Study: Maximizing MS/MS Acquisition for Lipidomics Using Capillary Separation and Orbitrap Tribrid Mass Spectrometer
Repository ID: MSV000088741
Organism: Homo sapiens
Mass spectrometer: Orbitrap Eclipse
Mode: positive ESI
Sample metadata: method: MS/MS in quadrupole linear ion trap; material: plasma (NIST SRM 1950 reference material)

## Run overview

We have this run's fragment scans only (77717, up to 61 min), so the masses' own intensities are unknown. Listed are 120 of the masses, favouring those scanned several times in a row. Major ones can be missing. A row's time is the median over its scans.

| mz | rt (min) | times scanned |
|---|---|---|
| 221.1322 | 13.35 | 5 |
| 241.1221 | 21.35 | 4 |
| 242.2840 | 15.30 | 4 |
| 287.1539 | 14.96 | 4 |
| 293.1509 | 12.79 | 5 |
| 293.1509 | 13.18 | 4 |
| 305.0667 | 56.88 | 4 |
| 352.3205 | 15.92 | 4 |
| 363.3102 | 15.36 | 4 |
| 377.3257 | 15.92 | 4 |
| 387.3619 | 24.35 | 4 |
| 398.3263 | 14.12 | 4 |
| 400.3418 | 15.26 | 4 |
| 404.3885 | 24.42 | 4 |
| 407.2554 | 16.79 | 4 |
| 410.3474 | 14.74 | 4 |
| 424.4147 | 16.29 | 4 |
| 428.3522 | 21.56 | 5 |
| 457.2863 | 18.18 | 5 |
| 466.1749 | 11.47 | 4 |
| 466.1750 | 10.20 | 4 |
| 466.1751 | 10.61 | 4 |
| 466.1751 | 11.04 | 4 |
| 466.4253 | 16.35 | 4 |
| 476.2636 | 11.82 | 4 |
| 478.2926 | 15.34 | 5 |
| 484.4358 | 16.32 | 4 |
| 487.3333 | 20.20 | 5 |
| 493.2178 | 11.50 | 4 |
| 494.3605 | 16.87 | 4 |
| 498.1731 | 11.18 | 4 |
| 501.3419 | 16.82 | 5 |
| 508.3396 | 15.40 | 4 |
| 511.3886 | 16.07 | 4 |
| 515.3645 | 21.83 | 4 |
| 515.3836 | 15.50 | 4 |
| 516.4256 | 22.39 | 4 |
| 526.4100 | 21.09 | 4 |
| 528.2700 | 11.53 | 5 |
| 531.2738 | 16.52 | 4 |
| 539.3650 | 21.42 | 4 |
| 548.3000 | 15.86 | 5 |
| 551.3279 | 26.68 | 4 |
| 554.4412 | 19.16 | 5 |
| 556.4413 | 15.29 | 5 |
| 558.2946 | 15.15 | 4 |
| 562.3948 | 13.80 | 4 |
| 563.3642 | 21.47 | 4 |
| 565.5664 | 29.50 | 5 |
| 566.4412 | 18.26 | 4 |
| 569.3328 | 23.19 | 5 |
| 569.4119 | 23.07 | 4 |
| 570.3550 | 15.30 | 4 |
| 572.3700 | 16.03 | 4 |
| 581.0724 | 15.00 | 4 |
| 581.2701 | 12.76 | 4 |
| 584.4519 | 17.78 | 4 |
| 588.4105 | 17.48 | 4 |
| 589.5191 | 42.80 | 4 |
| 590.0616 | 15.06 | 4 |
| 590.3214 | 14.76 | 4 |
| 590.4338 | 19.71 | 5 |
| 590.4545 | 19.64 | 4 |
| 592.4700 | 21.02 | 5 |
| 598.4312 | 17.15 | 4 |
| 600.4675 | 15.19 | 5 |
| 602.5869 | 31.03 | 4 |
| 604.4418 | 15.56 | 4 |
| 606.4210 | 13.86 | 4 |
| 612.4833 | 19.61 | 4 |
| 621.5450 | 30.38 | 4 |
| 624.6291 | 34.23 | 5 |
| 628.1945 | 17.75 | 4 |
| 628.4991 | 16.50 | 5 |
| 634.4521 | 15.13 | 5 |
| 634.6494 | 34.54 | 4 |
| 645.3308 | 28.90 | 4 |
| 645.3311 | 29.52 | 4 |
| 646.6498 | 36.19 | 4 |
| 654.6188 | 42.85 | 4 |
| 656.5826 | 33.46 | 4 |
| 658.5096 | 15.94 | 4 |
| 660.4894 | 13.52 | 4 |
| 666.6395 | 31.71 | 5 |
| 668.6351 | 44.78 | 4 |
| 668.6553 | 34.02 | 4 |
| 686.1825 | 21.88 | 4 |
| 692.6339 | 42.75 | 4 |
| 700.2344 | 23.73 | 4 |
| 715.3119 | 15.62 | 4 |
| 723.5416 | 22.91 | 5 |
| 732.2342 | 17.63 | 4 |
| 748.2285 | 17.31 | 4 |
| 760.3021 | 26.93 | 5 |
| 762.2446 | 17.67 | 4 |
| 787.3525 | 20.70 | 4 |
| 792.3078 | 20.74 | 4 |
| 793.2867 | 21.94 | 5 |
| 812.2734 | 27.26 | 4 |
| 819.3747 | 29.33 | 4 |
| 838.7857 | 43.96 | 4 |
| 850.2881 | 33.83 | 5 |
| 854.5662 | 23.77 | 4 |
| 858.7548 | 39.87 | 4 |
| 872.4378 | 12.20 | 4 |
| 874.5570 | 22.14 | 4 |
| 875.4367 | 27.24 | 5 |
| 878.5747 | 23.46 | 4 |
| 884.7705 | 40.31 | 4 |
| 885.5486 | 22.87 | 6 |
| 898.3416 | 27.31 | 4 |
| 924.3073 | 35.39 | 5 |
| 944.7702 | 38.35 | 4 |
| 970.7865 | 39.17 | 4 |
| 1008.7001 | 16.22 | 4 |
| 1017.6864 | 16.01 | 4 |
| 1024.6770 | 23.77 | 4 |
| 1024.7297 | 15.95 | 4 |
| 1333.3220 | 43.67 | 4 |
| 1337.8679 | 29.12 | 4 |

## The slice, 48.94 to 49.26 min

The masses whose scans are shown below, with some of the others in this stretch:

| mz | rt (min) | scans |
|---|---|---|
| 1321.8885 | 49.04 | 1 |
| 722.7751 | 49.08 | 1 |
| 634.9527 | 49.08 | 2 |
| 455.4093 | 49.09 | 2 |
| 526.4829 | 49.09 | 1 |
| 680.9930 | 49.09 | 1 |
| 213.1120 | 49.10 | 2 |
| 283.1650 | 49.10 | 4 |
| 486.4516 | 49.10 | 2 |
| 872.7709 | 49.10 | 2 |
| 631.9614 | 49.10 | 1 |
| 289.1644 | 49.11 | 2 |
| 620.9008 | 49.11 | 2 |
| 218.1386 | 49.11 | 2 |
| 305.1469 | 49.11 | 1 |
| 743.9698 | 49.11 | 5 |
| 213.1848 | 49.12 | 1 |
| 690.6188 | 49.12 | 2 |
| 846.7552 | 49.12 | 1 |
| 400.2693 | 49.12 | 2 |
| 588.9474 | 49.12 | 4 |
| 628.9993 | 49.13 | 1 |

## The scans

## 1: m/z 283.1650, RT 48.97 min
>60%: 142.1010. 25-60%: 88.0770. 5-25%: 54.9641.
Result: Ion formula probably C14H23N2O4+. This scan alone may not settle the call. Much of the strong signal is not assigned to this ion.

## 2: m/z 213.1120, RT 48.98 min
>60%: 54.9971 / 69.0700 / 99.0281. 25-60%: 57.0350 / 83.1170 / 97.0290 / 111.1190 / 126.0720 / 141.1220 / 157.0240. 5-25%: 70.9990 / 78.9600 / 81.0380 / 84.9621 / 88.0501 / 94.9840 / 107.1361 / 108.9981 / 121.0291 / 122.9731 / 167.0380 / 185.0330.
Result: Ion formula probably C11H17O4+. Much of the strong signal is not assigned to this ion.

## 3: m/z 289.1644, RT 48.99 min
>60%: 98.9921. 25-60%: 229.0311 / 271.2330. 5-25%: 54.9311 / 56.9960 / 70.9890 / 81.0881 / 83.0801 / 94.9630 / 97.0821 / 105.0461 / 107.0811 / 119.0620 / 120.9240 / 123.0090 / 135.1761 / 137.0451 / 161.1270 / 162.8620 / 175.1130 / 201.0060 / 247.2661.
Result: Formula: undetermined. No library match.

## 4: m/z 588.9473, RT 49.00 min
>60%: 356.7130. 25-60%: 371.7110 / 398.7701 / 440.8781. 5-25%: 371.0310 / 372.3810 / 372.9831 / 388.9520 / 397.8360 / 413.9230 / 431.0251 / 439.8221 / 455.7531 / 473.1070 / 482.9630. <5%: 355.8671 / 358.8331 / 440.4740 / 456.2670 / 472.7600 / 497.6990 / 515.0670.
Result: Reads as inorganic or metal-containing ion.

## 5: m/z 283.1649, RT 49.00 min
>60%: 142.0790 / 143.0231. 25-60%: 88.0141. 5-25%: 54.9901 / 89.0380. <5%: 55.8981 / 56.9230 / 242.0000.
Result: Ion formula probably C14H23N2O4+. This scan alone may not settle the call.

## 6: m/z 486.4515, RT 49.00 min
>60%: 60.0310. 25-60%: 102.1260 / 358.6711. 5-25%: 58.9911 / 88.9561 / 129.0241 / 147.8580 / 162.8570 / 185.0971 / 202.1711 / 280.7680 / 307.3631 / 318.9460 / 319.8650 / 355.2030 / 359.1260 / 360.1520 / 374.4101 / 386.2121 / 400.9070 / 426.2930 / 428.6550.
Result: Ion formula probably C29H60NO4+. This scan alone may not settle the call. Much of the strong signal is not assigned to this ion.

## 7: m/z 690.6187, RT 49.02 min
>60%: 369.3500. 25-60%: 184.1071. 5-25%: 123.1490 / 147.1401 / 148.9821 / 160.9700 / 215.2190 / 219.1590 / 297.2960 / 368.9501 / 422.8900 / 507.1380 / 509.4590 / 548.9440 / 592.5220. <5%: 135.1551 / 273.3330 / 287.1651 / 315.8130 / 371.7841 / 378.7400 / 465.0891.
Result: Fragments are those of a cholesteryl ester. Mass fits CE 20:4, C47H76O2, as [M+NH4]+.
Annotated peaks:
  369.3500 = C27H45+

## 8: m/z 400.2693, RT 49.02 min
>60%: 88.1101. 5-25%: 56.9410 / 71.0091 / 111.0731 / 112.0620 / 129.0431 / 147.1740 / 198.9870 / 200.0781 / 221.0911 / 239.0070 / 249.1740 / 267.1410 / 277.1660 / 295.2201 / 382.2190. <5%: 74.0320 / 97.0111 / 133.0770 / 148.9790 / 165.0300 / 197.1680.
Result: Ion formula probably C21H38NO6+. This scan alone may not settle the call. Much of the strong signal is not assigned to this ion.

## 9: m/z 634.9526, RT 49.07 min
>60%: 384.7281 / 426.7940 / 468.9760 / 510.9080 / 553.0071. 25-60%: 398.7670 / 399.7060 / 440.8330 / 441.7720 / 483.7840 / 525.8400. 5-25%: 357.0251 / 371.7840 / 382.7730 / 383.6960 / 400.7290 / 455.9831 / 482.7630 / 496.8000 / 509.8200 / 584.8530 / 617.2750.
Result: Reads as inorganic or metal-containing ion.

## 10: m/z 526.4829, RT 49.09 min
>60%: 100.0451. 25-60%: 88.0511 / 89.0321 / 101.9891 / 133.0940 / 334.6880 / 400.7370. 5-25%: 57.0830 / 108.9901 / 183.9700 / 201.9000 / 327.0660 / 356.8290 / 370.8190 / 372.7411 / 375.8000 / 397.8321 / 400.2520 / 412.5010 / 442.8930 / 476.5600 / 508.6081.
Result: Ion formula probably C32H64NO4+. Much of the strong signal is not assigned to this ion.

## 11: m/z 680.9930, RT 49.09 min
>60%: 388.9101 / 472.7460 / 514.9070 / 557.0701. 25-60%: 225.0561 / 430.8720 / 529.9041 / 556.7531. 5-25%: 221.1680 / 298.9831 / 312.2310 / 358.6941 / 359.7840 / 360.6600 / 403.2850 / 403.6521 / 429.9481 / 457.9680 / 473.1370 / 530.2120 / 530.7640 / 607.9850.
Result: Reads as inorganic or metal-containing ion.

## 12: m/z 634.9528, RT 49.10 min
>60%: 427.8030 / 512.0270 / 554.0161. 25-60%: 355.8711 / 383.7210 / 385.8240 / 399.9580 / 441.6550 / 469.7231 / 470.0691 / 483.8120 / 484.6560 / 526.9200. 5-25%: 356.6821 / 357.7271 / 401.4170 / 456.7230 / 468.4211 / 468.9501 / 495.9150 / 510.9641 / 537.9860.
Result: Reads as inorganic or metal-containing ion.

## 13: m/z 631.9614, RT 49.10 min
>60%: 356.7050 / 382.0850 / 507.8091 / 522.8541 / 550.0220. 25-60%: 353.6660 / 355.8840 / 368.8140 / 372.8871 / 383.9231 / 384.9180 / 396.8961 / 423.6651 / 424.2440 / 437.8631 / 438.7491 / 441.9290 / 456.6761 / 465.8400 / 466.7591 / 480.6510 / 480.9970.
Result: Reads as inorganic or metal-containing ion.

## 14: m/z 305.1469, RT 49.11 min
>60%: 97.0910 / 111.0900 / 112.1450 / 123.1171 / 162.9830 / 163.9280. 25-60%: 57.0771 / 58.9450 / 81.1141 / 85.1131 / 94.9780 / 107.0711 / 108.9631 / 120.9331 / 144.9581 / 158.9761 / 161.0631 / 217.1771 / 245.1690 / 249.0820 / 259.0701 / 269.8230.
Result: Ion formula probably C14H22N2NaO4+. Another ion of the same compound would help confirm this. Much of the strong signal is not assigned to this ion.

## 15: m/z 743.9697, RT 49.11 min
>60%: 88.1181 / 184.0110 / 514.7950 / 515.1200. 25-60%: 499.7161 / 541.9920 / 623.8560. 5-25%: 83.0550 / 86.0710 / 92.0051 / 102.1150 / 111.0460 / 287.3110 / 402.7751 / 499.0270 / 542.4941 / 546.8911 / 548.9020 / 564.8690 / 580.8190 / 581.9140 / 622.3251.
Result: Neutral losses: C6H10O5 to 581.9140. Formula: undetermined. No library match.

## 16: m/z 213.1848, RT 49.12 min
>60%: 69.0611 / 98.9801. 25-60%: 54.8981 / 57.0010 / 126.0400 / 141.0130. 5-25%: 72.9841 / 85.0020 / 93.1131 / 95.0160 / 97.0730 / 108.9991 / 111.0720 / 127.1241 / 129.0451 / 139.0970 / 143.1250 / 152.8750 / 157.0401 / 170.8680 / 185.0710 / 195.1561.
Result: Ion formula probably C13H25O2+. Much of the strong signal is not assigned to this ion.

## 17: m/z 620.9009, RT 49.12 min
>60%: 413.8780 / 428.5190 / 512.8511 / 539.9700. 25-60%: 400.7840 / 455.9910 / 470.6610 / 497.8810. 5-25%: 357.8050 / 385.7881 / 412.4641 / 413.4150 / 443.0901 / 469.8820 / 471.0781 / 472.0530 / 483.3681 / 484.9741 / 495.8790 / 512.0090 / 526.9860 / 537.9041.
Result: Reads as inorganic or metal-containing ion.

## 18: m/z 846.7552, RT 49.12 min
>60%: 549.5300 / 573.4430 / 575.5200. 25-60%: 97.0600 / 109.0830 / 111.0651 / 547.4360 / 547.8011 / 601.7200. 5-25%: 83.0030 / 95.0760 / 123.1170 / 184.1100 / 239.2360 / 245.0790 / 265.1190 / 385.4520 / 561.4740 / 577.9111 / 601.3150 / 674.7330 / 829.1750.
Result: Ion formula probably C53H100NO6+.

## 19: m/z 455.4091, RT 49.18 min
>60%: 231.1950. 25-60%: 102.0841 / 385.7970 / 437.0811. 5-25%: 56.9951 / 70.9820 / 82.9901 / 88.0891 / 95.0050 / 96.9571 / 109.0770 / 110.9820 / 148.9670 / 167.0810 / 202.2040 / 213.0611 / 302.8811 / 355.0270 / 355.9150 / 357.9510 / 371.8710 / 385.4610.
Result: Ion formula probably C28H55O4+.

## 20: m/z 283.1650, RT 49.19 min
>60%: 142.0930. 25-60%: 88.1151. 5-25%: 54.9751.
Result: Ion formula probably C14H23N2O4+. This scan alone may not settle the call. Much of the strong signal is not assigned to this ion.

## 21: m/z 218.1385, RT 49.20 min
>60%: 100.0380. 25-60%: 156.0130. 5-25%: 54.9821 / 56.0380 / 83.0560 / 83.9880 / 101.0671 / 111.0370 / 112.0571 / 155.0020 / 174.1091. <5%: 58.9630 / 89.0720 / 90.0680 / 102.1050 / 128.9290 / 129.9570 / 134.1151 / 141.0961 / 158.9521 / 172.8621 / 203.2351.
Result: Ion formula probably C10H20NO4+.

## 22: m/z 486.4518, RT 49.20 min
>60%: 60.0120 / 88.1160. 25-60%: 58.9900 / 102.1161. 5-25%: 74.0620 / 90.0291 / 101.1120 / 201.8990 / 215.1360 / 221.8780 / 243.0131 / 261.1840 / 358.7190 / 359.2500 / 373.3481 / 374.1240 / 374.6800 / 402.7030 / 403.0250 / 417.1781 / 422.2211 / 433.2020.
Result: Ion formula probably C29H60NO4+. Much of the strong signal is not assigned to this ion.

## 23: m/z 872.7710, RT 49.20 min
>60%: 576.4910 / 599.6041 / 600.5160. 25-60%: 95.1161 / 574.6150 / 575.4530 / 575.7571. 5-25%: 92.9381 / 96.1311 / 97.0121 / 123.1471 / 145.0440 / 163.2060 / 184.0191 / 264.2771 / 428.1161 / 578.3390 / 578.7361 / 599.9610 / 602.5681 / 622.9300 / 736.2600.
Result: Composition C55H102NO6+; not identified further.

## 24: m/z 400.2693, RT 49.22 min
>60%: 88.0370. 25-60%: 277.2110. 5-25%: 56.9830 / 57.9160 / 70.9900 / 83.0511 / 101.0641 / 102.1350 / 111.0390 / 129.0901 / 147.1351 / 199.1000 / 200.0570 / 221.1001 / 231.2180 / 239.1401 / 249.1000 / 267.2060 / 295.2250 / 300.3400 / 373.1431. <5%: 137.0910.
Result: Ion formula probably C21H38NO6+.

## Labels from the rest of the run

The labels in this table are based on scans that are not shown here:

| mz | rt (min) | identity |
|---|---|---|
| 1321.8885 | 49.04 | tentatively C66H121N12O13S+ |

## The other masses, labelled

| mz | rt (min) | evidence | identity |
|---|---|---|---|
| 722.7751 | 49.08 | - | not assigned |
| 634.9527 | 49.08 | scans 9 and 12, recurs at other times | probably an inorganic or metal-containing ion (perhaps background, or a peak's tail) |
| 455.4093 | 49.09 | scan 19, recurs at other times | tentatively C28H55O4+ (perhaps background, or a peak's tail) |
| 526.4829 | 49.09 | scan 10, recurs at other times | tentatively C32H64NO4+ (the spectrum may be mixed) (perhaps background, or a peak's tail) |
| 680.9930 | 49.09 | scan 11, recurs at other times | probably an inorganic or metal-containing ion (perhaps background, or a peak's tail) |
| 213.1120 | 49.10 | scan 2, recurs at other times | tentatively C11H17O4+ (the spectrum may be mixed) (perhaps background, or a peak's tail) |
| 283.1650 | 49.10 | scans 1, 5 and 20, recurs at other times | tentatively C14H23N2O4+ (the spectrum may be mixed) (perhaps background, or a peak's tail) |
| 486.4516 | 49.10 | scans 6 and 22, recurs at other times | tentatively C29H60NO4+ (the spectrum may be mixed) (perhaps background, or a peak's tail) |
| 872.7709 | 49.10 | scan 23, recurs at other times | probably C55H102NO6+ (perhaps background, or a peak's tail) |
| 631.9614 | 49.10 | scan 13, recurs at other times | probably an inorganic or metal-containing ion (perhaps background, or a peak's tail) |
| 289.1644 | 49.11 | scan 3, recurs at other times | not assigned (perhaps background, or a peak's tail) |
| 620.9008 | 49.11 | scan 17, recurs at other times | probably an inorganic or metal-containing ion (perhaps background, or a peak's tail) |
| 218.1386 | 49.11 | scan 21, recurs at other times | tentatively C10H20NO4+ (perhaps background, or a peak's tail) |
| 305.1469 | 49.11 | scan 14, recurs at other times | tentatively C14H22N2NaO4+ (the spectrum may be mixed) (perhaps background, or a peak's tail) |
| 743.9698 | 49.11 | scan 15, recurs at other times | not assigned (perhaps background, or a peak's tail) |
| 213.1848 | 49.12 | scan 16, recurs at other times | tentatively C13H25O2+ (the spectrum may be mixed) (perhaps background, or a peak's tail) |
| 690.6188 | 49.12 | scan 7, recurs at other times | CE 20:4, C47H76O2 [M+NH4]+ (perhaps background, or a peak's tail) |
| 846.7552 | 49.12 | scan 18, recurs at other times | tentatively C53H100NO6+ (perhaps background, or a peak's tail) |
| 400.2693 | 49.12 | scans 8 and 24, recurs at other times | tentatively C21H38NO6+ (the spectrum may be mixed) (perhaps background, or a peak's tail) |
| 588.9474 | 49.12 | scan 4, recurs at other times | probably an inorganic or metal-containing ion (perhaps background, or a peak's tail) |
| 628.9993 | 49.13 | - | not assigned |